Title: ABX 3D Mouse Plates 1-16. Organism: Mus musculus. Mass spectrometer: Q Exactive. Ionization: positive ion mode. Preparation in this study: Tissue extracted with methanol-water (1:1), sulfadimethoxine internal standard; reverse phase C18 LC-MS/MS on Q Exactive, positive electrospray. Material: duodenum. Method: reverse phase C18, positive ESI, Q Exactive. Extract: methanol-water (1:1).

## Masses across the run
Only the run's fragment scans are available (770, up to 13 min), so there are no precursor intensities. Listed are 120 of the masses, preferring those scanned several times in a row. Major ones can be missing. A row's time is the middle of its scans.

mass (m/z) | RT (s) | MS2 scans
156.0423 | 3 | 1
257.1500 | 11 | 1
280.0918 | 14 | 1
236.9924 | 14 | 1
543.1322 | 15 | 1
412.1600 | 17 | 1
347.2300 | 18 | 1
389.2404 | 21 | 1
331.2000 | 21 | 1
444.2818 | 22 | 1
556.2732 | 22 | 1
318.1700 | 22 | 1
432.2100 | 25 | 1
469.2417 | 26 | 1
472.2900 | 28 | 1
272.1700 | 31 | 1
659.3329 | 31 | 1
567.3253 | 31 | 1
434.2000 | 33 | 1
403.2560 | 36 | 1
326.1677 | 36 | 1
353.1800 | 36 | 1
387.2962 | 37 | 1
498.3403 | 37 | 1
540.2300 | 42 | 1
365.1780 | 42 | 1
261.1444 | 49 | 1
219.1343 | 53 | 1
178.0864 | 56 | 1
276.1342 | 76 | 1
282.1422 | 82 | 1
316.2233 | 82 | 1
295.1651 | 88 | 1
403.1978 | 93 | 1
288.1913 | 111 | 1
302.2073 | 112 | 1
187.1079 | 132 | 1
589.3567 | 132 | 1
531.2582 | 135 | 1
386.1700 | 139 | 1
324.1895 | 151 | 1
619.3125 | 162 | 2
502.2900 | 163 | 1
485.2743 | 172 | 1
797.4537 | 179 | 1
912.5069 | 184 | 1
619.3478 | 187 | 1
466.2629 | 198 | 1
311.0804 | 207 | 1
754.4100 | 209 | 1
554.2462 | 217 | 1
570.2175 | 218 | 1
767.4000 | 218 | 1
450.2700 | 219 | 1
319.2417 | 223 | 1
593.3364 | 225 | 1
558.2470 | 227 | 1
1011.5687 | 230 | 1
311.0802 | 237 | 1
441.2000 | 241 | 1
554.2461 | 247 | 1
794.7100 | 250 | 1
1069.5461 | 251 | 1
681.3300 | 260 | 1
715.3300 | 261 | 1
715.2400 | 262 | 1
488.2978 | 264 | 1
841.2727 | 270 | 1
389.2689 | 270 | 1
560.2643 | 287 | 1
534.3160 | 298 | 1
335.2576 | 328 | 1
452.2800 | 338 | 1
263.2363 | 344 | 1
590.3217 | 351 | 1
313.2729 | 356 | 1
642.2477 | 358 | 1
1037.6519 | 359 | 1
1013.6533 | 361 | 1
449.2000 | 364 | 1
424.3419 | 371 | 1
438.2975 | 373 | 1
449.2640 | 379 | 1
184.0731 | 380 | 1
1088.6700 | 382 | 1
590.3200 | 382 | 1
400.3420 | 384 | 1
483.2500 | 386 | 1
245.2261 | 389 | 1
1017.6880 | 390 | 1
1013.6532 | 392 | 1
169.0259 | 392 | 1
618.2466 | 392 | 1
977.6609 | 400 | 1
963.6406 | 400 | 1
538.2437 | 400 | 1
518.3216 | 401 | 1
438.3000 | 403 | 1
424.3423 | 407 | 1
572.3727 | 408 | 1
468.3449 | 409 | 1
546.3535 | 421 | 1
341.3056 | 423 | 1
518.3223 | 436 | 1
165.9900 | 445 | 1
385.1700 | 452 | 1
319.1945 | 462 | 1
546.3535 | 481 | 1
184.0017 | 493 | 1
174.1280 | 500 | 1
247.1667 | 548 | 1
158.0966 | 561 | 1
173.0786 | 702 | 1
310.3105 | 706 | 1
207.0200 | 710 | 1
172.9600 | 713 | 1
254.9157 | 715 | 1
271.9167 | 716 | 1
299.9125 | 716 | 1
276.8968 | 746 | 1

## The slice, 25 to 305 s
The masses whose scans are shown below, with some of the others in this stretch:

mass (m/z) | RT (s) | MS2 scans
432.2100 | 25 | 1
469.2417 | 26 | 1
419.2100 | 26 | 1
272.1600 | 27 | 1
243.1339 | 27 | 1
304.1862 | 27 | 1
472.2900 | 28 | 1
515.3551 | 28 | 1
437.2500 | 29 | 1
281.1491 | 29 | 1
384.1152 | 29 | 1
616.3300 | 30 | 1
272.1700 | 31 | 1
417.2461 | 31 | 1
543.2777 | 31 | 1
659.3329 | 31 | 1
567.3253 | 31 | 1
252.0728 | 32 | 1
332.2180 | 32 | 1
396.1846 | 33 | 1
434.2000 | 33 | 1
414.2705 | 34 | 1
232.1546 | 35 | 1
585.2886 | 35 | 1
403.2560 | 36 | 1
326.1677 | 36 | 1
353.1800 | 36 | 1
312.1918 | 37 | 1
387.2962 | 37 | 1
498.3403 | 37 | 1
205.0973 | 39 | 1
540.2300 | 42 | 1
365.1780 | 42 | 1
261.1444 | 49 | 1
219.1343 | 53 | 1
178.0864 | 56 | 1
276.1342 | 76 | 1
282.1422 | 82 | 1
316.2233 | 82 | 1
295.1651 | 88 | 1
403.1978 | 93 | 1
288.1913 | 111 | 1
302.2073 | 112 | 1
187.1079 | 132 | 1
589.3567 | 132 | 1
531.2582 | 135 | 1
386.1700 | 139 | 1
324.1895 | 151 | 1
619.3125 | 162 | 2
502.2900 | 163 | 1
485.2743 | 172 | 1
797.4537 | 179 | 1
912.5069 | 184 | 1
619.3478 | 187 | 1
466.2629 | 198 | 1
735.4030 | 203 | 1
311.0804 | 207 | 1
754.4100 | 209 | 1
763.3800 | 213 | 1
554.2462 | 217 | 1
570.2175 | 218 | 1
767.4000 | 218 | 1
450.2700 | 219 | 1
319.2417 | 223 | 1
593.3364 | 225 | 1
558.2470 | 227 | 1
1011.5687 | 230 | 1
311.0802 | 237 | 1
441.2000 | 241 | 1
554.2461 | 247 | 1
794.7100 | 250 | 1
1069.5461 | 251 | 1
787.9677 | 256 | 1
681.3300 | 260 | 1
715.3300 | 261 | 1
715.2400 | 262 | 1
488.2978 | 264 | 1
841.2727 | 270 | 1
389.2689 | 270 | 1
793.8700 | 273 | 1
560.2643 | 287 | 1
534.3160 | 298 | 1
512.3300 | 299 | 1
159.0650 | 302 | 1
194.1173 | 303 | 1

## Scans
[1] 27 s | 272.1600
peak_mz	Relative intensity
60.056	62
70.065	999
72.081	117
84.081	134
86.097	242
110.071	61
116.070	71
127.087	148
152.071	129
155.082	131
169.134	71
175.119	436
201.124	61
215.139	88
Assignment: Ion C12H22N3O4+, likely [M+H]+ of C12H21N3O4; structure open. (p = 0.96). Likely class: Polypeptides.
Peak assignments: 70.065 C4H8N+; 72.081 C4H10N+; 84.081 C5H10N+ (C7H12N2O4 lost); 86.097 C5H12N+ (C7H10N2O4 lost); 110.071 C5H8N3+ (C7H14O4 lost); 116.070 C5H10NO2+ (C7H12N2O2 lost); 127.087 C6H11N2O+ (C6H11NO3 lost); 152.071 C8H10NO2+ (C4H12N2O2 lost); 155.082 C7H11N2O2+ (C5H11NO2 lost); 169.134 C9H17N2O+ (C3H5NO3 lost); 201.124 C9H17N2O3+ (C3H5NO lost); 215.139 C10H19N2O3+ (C2H3NO lost)

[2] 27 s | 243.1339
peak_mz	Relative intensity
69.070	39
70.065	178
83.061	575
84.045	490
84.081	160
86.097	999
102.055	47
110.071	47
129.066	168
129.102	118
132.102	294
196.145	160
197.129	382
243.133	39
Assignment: Composition C11H19N2O4+; not identified further. (p = 1.00). Likely class: Carboxylic acids and derivatives.
Peak assignments: 70.065 C4H8N+ (C7H11NO4 lost); 83.061 C4H7N2+ (C7H12O4 lost); 84.045 C4H6NO+ (C7H13NO3 lost); 84.081 C5H10N+ (C6H9NO4 lost); 86.097 C5H12N+ (C6H7NO4 lost); 102.055 C4H8NO2+ (C7H11NO2 lost); 129.066 C5H9N2O2+ (C6H10O2 lost); 129.102 C6H13N2O+ (C5H6O3 lost); 132.102 C6H14NO2+ (C5H5NO2 lost); 197.129 C10H17N2O2+ (CH2O2 lost); 243.133 C11H19N2O4+ precursor

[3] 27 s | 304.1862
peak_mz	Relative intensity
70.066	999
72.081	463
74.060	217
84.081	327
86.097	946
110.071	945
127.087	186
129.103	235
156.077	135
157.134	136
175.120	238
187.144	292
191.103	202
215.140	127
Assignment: Ion C13H26N3O5+, likely [M+H]+ of C13H25N3O5; structure open. (p = 0.99). Likely class: Polypeptides.
Peak assignments: 70.066 C4H8N+; 72.081 C4H10N+; 74.060 C3H8NO+; 84.081 C5H10N+; 86.097 C5H12N+; 110.071 C5H8N3+ (C8H18O5 lost); 127.087 C6H11N2O+ (C7H15NO4 lost); 129.103 C6H13N2O+ (C7H13NO4 lost); 156.077 C6H10N3O2+ (C7H16O3 lost); 157.134 C8H17N2O+ (C5H9NO4 lost); 187.144 C9H19N2O2+ (C4H7NO3 lost); 191.103 C7H15N2O4+ (C6H11NO lost); 215.140 C10H19N2O3+ (C3H7NO2 lost)

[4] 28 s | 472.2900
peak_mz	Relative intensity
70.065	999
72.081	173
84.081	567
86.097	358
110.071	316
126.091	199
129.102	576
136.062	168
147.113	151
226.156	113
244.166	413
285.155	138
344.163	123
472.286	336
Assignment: Small ions: 147.113 C6H15N2O2+, 129.102 C6H13N2O+, 126.091 C7H12NO+, 110.071 C5H8N3+, 86.097 C5H12N+, 84.081 C5H10N+, 72.081 C4H10N+, 70.065 C4H8N+.

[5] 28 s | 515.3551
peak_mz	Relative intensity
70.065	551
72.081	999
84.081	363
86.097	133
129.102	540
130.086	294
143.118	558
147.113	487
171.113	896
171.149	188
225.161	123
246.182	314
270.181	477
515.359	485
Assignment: Ion C24H47N6O6+, likely [M+H]+ of C24H46N6O6; structure open. (p = 0.99). Likely class: Polypeptides.
Peak assignments: 70.065 C4H8N+; 72.081 C4H10N+; 84.081 C5H10N+; 86.097 C5H12N+; 129.102 C6H13N2O+; 130.086 C6H12NO2+; 143.118 C7H15N2O+; 147.113 C6H15N2O2+; 171.113 C8H15N2O2+; 171.149 C9H19N2O+; 225.161 C12H21N2O2+; 246.182 C11H24N3O3+; 270.181 C13H24N3O3+; 515.359 C24H47N6O6+ precursor
Possible structures for C24H46N6O6 [M+H]+ (probability): 0.18 CC(N)C(=O)NC(C(=O)NC(C(=O)NC(C(=O)NC(CCCCN)C(=O)O)C(C)C)C(C)C)C(C)C (in silico); 0.82 not listed

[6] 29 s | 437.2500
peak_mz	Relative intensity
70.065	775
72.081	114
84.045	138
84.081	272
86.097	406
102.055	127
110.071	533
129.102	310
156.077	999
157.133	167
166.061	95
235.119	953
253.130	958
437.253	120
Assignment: Ion C20H33N6O5+, likely [M+H]+ of C20H32N6O5; structure open. (p = 0.97). Likely class: Polypeptides.
Peak assignments: 70.065 C4H8N+; 72.081 C4H10N+; 84.045 C4H6NO+; 84.081 C5H10N+; 86.097 C5H12N+; 102.055 C4H8NO2+; 110.071 C5H8N3+; 129.102 C6H13N2O+; 156.077 C6H10N3O2+; 157.133 C8H17N2O+; 166.061 C7H8N3O2+; 235.119 C11H15N4O2+; 253.130 C11H17N4O3+ (C9H16N2O2 lost); 437.253 C20H33N6O5+ precursor
Possible structures for C20H32N6O5 [M+H]+ (probability): 0.08 CCC(C)C(NC(=O)C(C)N)C(=O)N1CCCC1C(=O)NC(Cc1cnc[nH]1)C(=O)O (in silico); 0.07 CC(C)CC(NC(=O)C(C)N)C(=O)N1CCCC1C(=O)NC(Cc1cnc[nH]1)C(=O)O (in silico); 0.85 not listed

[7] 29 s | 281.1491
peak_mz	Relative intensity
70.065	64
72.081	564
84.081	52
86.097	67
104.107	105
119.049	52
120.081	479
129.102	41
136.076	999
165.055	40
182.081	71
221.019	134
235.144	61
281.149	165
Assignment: Ion C14H21N2O4+, likely [M+H]+ of C14H20N2O4; structure open. (p = 0.99). Likely class: Carboxylic acids and derivatives.
Peak assignments: 70.065 C4H8N+; 72.081 C4H10N+; 84.081 C5H10N+ (C9H11NO4 lost); 86.097 C5H12N+ (C9H9NO4 lost); 104.107 C5H14NO+ (C9H7NO3 lost); 119.049 C8H7O+ (C6H14N2O3 lost); 120.081 C8H10N+ (C6H11NO4 lost); 129.102 C6H13N2O+ (C8H8O3 lost); 136.076 C8H10NO+ (C6H11NO3 lost); 182.081 C9H12NO3+ (C5H9NO lost); 235.144 C13H19N2O2+ (CH2O2 lost); 281.149 C14H21N2O4+ precursor
Possible structures for C14H20N2O4 [M+H]+ (probability): 0.17 Val-Tyr, CC(C)C(N)C(=O)NC(Cc1ccc(O)cc1)C(=O)O; 0.04 Tyrosyl-Valine, CC(C)C(NC(=O)C(N)Cc1ccc(O)cc1)C(=O)O; 0.79 not listed

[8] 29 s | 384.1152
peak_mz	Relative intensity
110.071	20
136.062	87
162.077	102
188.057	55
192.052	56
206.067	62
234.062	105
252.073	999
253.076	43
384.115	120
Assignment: Level 2: S-N6-succinyladenosine | C14H17N5O8 | [M+H]+ | c1nc2c(NC(CC(=O)O)C(=O)O)ncnc2n1C1OC(CO)C(O)C1O A positional isomer or stereoisomer could give the same spectrum. Compound class: Nucleosides, nucleotides, and analogues / Purine nucleosides.
Peak assignments: 136.062 C5H6N5+ protonated adenine; 162.077 C7H8N5+; 188.057 C8H6N5O+ (C6H12O7 lost); 192.052 C7H6N5O2+ (C7H12O6 lost); 206.067 C8H8N5O2+ (C6H10O6 lost); 234.062 C9H8N5O3+ (C5H10O5 lost); 252.073 C9H10N5O4+ (piece *n1cnc2c(NC(CC(=O)O)C(=O)O)ncnc21); 384.115 C14H18N5O8+ precursor

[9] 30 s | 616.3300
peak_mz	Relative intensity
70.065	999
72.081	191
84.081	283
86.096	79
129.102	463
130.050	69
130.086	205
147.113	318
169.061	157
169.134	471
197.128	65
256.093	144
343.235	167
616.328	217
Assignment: Ion C26H46N7O10+, likely [M+H]+ of C26H45N7O10; structure open. (p = 0.91). Likely class: Polypeptides.
Peak assignments: 70.065 C4H8N+; 72.081 C4H10N+; 84.081 C5H10N+; 86.096 C5H12N+; 129.102 C6H13N2O+; 130.050 C5H8NO3+; 130.086 C6H12NO2+; 147.113 C6H15N2O2+; 169.061 C7H9N2O3+; 169.134 C9H17N2O+; 197.128 C10H17N2O2+; 343.235 C16H31N4O4+; 616.328 C26H46N7O10+ precursor
Possible structures for C26H45N7O10 [M+H]+ (probability): 0.20 CC(=O)NC(CO)C(=O)NCC(=O)NC(CO)C(=O)N1CCCC1C(=O)NC(C(=O)NC(CCCCN)C(=O)O)C(C)C (in silico); 0.80 not listed

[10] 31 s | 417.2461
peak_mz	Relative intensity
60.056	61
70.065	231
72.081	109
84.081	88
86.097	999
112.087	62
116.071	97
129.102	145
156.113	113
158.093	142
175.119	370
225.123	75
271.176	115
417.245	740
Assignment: Ion C17H33N6O6+, likely [M+H]+ of C17H32N6O6; structure open. (p = 0.98). Likely class: Polypeptides.
Peak assignments: 70.065 C4H8N+; 72.081 C4H10N+; 84.081 C5H10N+; 86.097 C5H12N+; 112.087 C5H10N3+; 116.071 C5H10NO2+; 129.102 C6H13N2O+; 156.113 C7H14N3O+; 158.093 C6H12N3O2+; 175.119 C6H15N4O2+; 225.123 C11H17N2O3+ (C6H16N4O3 lost); 271.176 C12H23N4O3+ (C5H10N2O3 lost); 417.245 C17H33N6O6+ precursor

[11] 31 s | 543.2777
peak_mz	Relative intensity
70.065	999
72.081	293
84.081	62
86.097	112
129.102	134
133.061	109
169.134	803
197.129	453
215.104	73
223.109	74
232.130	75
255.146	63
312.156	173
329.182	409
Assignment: Ion C23H39N6O9+, likely [M+H]+ of C23H38N6O9; structure open. (p = 1.00). Likely class: Polypeptides.
Peak assignments: 70.065 C4H8N+; 72.081 C4H10N+; 84.081 C5H10N+; 86.097 C5H12N+; 129.102 C6H13N2O+; 133.061 C4H9N2O3+; 169.134 C9H17N2O+; 197.129 C10H17N2O2+; 223.109 C11H15N2O3+; 232.130 C9H18N3O4+; 255.146 C11H19N4O3+; 312.156 C14H22N3O5+
Possible structures for C23H38N6O9 [M+H]+ (probability): 0.15 CC(C)C(N)C(=O)NC(CC(=O)O)C(=O)N1CCCC1C(=O)NC(C(=O)NC(CC(N)=O)C(=O)O)C(C)C (in silico); 0.85 not listed

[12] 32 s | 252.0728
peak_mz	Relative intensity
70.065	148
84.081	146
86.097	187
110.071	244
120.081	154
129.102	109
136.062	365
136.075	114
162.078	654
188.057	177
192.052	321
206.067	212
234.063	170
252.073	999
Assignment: Composition C9H10N5O4+; not identified further. (p = 1.00). Likely class: Carboxylic acids and derivatives.
Peak assignments: 110.071 C5H8N3+ (C4H2N2O4 lost); 136.062 C5H6N5+ (C4H4O4 lost); 162.078 C7H8N5+ (C2H2O4 lost); 188.057 C8H6N5O+ (CH2O2 + H2O lost); 192.052 C7H6N5O2+ (C2H4O2 lost); 206.067 C8H8N5O2+ (CH2O2 lost); 234.063 C9H8N5O3+ (H2O lost); 252.073 C9H10N5O4+ precursor

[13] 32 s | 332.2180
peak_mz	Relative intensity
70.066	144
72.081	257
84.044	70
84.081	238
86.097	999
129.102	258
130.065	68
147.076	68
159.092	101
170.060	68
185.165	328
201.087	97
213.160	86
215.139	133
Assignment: Ion C15H30N3O5+, likely [M+H]+ of C15H29N3O5; structure open. (p = 0.99).
Peak assignments: 70.066 C4H8N+; 72.081 C4H10N+; 84.044 C4H6NO+; 84.081 C5H10N+; 86.097 C5H12N+; 129.102 C6H13N2O+; 130.065 C9H8N+; 147.076 C5H11N2O3+ (C10H19NO2 lost); 159.092 C10H11N2+; 170.060 C11H8NO+; 185.165 C10H21N2O+ (C5H9NO4 lost); 201.087 C8H13N2O4+ (C7H17NO lost); 213.160 C11H21N2O2+ (C4H9NO3 lost); 215.139 C10H19N2O3+ (C5H11NO2 lost)

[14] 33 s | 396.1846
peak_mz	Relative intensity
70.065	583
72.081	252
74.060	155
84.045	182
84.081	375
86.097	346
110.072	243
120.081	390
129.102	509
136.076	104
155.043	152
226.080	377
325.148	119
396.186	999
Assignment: Ion C15H27N5NaO6+, likely [M+Na]+ of C15H27N5O6; structure open. This ion alone may not settle the call. (p = 0.90).
Peak assignments: 70.065 C4H8N+; 72.081 C4H10N+; 74.060 C3H8NO+; 84.045 C4H6NO+; 84.081 C5H10N+; 86.097 C5H12N+; 110.072 C5H8N3+; 120.081 C8H10N+; 129.102 C6H13N2O+; 136.076 C8H10NO+; 155.043 C4H8N2NaO3+; 226.080 C7H13N3NaO4+ (C8H14N2O2 lost); 325.148 C12H22N4NaO5+ (C3H5NO lost); 396.186 C15H27N5NaO6+ precursor

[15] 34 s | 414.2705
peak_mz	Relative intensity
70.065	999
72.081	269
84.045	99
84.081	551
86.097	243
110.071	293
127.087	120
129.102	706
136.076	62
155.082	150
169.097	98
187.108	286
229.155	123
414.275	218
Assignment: Ion C19H36N5O5+, likely [M+H]+ of C19H35N5O5; structure open. (p = 0.97). Likely class: Polypeptides.
Peak assignments: 70.065 C4H8N+; 72.081 C4H10N+; 84.045 C4H6NO+; 84.081 C5H10N+; 86.097 C5H12N+; 110.071 C5H8N3+; 127.087 C6H11N2O+; 129.102 C6H13N2O+; 136.076 C8H10NO+; 155.082 C7H11N2O2+; 169.097 C8H13N2O2+; 187.108 C8H15N2O3+; 229.155 C11H21N2O3+ (C8H15N3O2 lost); 414.275 C19H36N5O5+ precursor
Possible structures for C19H35N5O5 [M+H]+ (probability): 0.13 CC(C)CC(N)C(=O)NCC(=O)N1CCCC1C(=O)NC(CCCCN)C(=O)O (in silico); 0.06 CCC(C)C(N)C(=O)NCC(=O)N1CCCC1C(=O)NC(CCCCN)C(=O)O (in silico); 0.81 not listed

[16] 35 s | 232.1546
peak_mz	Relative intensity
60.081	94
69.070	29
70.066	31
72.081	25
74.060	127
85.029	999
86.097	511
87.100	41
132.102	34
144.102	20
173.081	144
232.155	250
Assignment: acylcarnitine; CAR 4:0; C11H21NO4; [M+H]+.
Peak assignments: 60.081 C3H10N+ (C8H12O4 lost); 74.060 C3H8NO+ (C8H14O3 lost); 85.029 C4H5O2+ (C7H17NO2 lost); 86.097 C5H12N+ (C6H10O4 lost); 173.081 C8H13O4+ (C3H9N lost); 232.155 C11H22NO4+ precursor

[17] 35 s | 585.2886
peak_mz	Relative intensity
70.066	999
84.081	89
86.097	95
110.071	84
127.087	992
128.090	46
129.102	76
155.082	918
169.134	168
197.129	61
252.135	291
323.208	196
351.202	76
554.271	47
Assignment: Ion C25H41N6O10+, likely [M+H]+ of C25H40N6O10; structure open. (p = 0.96). Likely class: Polypeptides.
Peak assignments: 70.066 C4H8N+; 84.081 C5H10N+; 86.097 C5H12N+; 110.071 C5H8N3+; 127.087 C6H11N2O+; 129.102 C6H13N2O+; 155.082 C7H11N2O2+; 169.134 C9H17N2O+; 197.129 C10H17N2O2+; 252.135 C12H18N3O3+
Possible structures for C25H40N6O10 [M+H]+ (probability): 0.21 CC(C)C(NC(=O)C1CCCN1C(=O)C1CCCN1C(=O)CN)C(=O)NC(CO)C(=O)NC(CCC(=O)O)C(=O)O (in silico); 0.79 not listed

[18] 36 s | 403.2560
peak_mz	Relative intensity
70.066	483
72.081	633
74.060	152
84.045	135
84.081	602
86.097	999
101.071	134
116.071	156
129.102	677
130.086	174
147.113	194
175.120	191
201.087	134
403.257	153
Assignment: Ion C18H35N4O6+, likely [M+H]+ of C18H34N4O6; structure open. (p = 0.94).
Peak assignments: 70.066 C4H8N+; 72.081 C4H10N+; 74.060 C3H8NO+; 84.045 C4H6NO+; 84.081 C5H10N+; 86.097 C5H12N+; 101.071 C4H9N2O+; 116.071 C5H10NO2+; 129.102 C6H13N2O+; 130.086 C6H12NO2+; 147.113 C6H15N2O2+; 175.120 C6H15N4O2+; 201.087 C8H13N2O4+; 403.257 C18H35N4O6+ precursor

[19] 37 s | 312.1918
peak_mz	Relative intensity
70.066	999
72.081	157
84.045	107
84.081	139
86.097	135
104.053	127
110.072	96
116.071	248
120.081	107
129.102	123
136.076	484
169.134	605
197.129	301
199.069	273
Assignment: Ion C15H26N3O4+, likely [M+H]+ of C15H25N3O4; structure open. (p = 0.97).
Peak assignments: 70.066 C4H8N+; 72.081 C4H10N+; 84.045 C4H6NO+; 84.081 C5H10N+; 86.097 C5H12N+; 110.072 C5H8N3+; 116.071 C5H10NO2+ (C10H16N2O2 lost); 120.081 C8H10N+ (C7H16N2O4 lost); 129.102 C6H13N2O+ (C9H13NO3 lost); 136.076 C8H10NO+ (C7H16N2O3 lost); 169.134 C9H17N2O+ (C6H9NO3 lost); 197.129 C10H17N2O2+ (C5H9NO2 lost)

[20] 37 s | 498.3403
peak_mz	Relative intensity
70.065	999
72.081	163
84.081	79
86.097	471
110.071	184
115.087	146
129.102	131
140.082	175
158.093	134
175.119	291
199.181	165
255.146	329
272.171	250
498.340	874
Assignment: Ion C23H44N7O5+, likely [M+H]+ of C23H43N7O5; structure open. (p = 0.98). Likely class: Polypeptides.
Peak assignments: 70.065 C4H8N+; 72.081 C4H10N+; 84.081 C5H10N+; 86.097 C5H12N+; 110.071 C5H8N3+; 115.087 C5H11N2O+; 129.102 C6H13N2O+; 140.082 C6H10N3O+; 158.093 C6H12N3O2+; 175.119 C6H15N4O2+; 199.181 C11H23N2O+; 255.146 C11H19N4O3+; 272.171 C11H22N5O3+; 498.340 C23H44N7O5+ precursor
Possible structures for C23H43N7O5 [M+H]+ (probability): 0.06 CCC(C)C(N)C(=O)NC(C(=O)N1CCCC1C(=O)NC(CCCNC(=N)N)C(=O)O)C(C)CC (in silico); 0.04 CCC(C)C(NC(=O)C(N)CC(C)C)C(=O)N1CCCC1C(=O)NC(CCCNC(=N)N)C(=O)O (in silico); 0.04 CCC(C)C(N)C(=O)NC(CC(C)C)C(=O)N1CCCC1C(=O)NC(CCCNC(=N)N)C(=O)O (in silico); 0.86 not listed

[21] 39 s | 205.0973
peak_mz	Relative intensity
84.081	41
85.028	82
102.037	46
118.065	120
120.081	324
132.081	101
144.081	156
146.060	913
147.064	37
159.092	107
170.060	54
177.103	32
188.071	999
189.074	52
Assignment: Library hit: Tryptophan; C11H12N2O2; [M+H]+; NC(Cc1c[nH]c2ccccc12)C(=O)O. Alternative with the same formula: O=C(O)CNCc1c[nH]c2ccccc12. Belongs to Organoheterocyclic compounds > Indoles and derivatives.
Peak assignments: 118.065 C8H8N+ (C3H5NO2 lost); 132.081 C9H10N+ (C2H3NO2 lost); 144.081 C10H10N+ (CH3NO2 lost); 146.060 C9H8NO+ (C2H5NO lost); 159.092 C10H11N2+ (CH2O2 lost); 170.060 C11H8NO+ (H2O + NH3 lost); 188.071 C11H10NO2+ (NH3 lost)

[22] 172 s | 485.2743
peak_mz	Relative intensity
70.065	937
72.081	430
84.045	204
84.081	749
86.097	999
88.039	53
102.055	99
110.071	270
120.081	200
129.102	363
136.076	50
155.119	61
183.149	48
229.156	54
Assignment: Small ions: 155.119 C8H15N2O+, 120.081 C8H10N+, 110.071 C5H8N3+, 102.055 C4H8NO2+, 88.039 C3H6NO2+, 86.097 C5H12N+, 84.081 C5H10N+, 84.045 C4H6NO+, 72.081 C4H10N+, 70.065 C4H8N+.

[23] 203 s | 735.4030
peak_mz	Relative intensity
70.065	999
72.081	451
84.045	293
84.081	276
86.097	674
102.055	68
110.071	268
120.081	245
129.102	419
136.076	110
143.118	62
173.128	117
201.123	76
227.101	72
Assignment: Best ion formula, uncertain: C34H55N8O10+. This ion alone may not settle the call. (p = 0.53).
Peak assignments: 70.065 C4H8N+; 72.081 C4H10N+; 84.045 C4H6NO+; 84.081 C5H10N+; 86.097 C5H12N+; 102.055 C4H8NO2+; 110.071 C5H8N3+; 120.081 C8H10N+; 129.102 C6H13N2O+; 136.076 C8H10NO+; 143.118 C7H15N2O+; 173.128 C8H17N2O2+; 201.123 C9H17N2O3+

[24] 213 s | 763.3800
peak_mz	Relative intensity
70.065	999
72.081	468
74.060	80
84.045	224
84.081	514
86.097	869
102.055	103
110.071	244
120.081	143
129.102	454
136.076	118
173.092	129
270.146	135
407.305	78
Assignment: Small ions: 173.092 C7H13N2O3+, 136.076 C8H10NO+, 129.102 C6H13N2O+, 120.081 C8H10N+, 110.071 C5H8N3+, 102.055 C4H8NO2+, 86.097 C5H12N+, 84.081 C5H10N+, 84.045 C4H6NO+, 74.060 C3H8NO+, 72.081 C4H10N+, 70.065 C4H8N+.

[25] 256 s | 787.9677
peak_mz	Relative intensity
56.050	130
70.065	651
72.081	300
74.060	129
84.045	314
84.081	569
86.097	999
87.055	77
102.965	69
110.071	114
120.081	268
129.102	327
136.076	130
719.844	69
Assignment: Small ions: 120.081 C8H10N+, 110.071 C5H8N3+, 87.055 C3H7N2O+, 86.097 C5H12N+, 84.081 C5H10N+, 84.045 C4H6NO+, 74.060 C3H8NO+, 72.081 C4H10N+, 70.065 C4H8N+, 56.050 C3H6N+.

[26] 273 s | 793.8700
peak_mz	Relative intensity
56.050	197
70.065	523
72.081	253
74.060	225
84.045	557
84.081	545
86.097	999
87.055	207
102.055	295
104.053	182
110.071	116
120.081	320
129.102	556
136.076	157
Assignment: Small ions: 136.076 C8H10NO+, 129.102 C6H13N2O+, 120.081 C8H10N+, 110.071 C5H8N3+, 102.055 C4H8NO2+, 87.055 C3H7N2O+, 86.097 C5H12N+, 84.081 C5H10N+, 84.045 C4H6NO+, 74.060 C3H8NO+, 72.081 C4H10N+, 70.065 C4H8N+, 56.050 C3H6N+.

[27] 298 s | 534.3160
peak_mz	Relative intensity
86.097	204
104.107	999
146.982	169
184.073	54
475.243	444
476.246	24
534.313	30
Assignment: A weak lead: LPC 16:0;O, C24H50NO8P, [M+Na]+. (p = 0.97).
Peak assignments: 86.097 C5H12N+; 104.107 C5H14NO+; 146.982 C2H5NaO4P+; 475.243 C21H41NaO8P+ (C3H9N lost); 534.313 C24H50NNaO8P+ precursor

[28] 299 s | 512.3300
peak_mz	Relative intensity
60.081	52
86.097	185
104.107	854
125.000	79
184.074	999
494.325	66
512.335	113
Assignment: Small ions: 104.107 C5H14NO+, 86.097 C5H12N+, 60.081 C3H10N+.

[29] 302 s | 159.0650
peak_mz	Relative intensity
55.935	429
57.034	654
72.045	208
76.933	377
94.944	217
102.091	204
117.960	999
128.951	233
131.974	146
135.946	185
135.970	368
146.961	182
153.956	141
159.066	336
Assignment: Ion C7H11O4+, likely [M+H]+ of C7H10O4; structure open.

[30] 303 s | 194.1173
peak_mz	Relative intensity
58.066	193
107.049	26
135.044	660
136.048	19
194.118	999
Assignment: Tentatively (4-carboxyphenyl)methyl-trimethylazanium, C[N+](C)(C)Cc1ccc(C(=O)O)cc1 (C11H16NO2, [M]+). (p = 0.58).
Peak assignments: 58.066 C3H8N+ (C8H8O2 lost); 135.044 C8H7O2+ (C3H9N lost); 194.118 C11H16NO2+ precursor
Possible structures for C11H16NO2 [M]+ (probability): 0.58 (4-carboxyphenyl)methyl-trimethylazanium, C[N+](C)(C)Cc1ccc(C(=O)O)cc1; 0.06 (3-carboxyphenyl)methyl-trimethylazanium, C[N+](C)(C)Cc1cccc(C(=O)O)c1; 0.36 not listed

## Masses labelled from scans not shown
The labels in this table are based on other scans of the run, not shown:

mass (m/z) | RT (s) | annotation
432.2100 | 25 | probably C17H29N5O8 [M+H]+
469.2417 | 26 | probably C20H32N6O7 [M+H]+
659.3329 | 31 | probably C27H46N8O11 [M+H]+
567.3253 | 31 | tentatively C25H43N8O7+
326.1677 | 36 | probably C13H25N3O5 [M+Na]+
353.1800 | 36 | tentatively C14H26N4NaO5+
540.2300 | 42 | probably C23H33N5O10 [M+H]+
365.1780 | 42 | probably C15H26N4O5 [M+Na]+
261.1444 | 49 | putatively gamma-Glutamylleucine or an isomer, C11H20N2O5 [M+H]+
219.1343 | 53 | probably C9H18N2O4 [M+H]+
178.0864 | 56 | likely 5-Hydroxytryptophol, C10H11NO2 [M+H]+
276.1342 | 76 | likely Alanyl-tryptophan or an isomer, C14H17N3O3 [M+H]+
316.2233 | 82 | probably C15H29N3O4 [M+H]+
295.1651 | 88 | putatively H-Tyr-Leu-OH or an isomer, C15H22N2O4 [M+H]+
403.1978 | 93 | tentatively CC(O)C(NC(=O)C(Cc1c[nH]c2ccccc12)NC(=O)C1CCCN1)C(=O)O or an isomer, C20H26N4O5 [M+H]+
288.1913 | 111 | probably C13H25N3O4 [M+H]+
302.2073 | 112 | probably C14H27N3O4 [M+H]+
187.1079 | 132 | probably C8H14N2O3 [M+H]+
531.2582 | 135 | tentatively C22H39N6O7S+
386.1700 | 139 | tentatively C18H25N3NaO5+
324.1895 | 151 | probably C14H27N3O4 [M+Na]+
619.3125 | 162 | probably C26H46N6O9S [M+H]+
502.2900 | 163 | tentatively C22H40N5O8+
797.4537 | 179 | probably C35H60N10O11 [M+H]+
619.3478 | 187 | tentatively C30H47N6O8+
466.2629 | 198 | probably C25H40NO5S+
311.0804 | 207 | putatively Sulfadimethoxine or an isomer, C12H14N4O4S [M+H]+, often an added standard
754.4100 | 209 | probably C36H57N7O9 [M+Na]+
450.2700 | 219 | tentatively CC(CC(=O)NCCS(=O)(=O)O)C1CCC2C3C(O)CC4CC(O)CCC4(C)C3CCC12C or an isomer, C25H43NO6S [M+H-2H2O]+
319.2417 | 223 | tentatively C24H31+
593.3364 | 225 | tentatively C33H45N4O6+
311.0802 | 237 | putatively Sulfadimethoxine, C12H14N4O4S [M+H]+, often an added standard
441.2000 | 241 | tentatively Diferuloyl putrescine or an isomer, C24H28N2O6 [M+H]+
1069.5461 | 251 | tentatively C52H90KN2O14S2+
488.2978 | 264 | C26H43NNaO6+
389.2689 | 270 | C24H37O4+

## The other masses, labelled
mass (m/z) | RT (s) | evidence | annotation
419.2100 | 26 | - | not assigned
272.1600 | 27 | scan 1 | probably C12H21N3O4 [M+H]+
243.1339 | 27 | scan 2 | C11H19N2O4+
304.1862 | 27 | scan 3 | probably C13H25N3O5 [M+H]+
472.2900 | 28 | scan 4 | not assigned
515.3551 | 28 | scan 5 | probably C24H46N6O6 [M+H]+
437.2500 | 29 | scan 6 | probably C20H32N6O5 [M+H]+
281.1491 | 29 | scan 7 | probably C14H20N2O4 [M+H]+
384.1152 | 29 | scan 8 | putatively S-N6-succinyladenosine, C14H17N5O8 [M+H]+
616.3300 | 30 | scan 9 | probably C26H45N7O10 [M+H]+
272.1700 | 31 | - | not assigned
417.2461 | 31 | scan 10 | probably C17H32N6O6 [M+H]+
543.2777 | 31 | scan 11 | probably C23H38N6O9 [M+H]+
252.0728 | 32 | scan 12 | C9H10N5O4+
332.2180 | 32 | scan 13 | probably C15H29N3O5 [M+H]+
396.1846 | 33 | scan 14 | probably C15H27N5O6 [M+Na]+
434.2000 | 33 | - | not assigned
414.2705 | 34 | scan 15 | probably C19H35N5O5 [M+H]+
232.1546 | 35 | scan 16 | CAR 4:0, C11H21NO4 [M+H]+
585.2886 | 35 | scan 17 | probably C25H40N6O10 [M+H]+
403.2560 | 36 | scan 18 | probably C18H34N4O6 [M+H]+
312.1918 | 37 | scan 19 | probably C15H25N3O4 [M+H]+
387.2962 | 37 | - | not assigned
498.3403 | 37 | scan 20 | probably C23H43N7O5 [M+H]+
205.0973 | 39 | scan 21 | putatively Tryptophan or an isomer, C11H12N2O2 [M+H]+
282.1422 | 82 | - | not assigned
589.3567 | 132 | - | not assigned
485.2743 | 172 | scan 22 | not assigned
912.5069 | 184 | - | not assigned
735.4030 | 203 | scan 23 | tentatively C34H55N8O10+
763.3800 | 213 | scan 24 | not assigned
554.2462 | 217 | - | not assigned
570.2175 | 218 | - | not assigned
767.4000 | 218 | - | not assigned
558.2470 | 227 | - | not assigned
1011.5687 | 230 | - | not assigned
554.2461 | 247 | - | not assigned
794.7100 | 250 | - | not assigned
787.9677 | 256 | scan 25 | not assigned
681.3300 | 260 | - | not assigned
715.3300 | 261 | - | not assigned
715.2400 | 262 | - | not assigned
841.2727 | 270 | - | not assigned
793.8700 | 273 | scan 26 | not assigned
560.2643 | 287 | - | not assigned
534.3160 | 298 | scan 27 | tentatively LPC 16:0;O, C24H50NO8P [M+Na]+
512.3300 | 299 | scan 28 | not assigned
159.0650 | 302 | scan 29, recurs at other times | probably C7H10O4 [M+H]+ (perhaps background, or a peak's tail)
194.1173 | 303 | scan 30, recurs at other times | tentatively (4-carboxyphenyl)methyl-trimethylazanium, C11H16NO2 [M]+, usually a lab contaminant (perhaps background, or a peak's tail)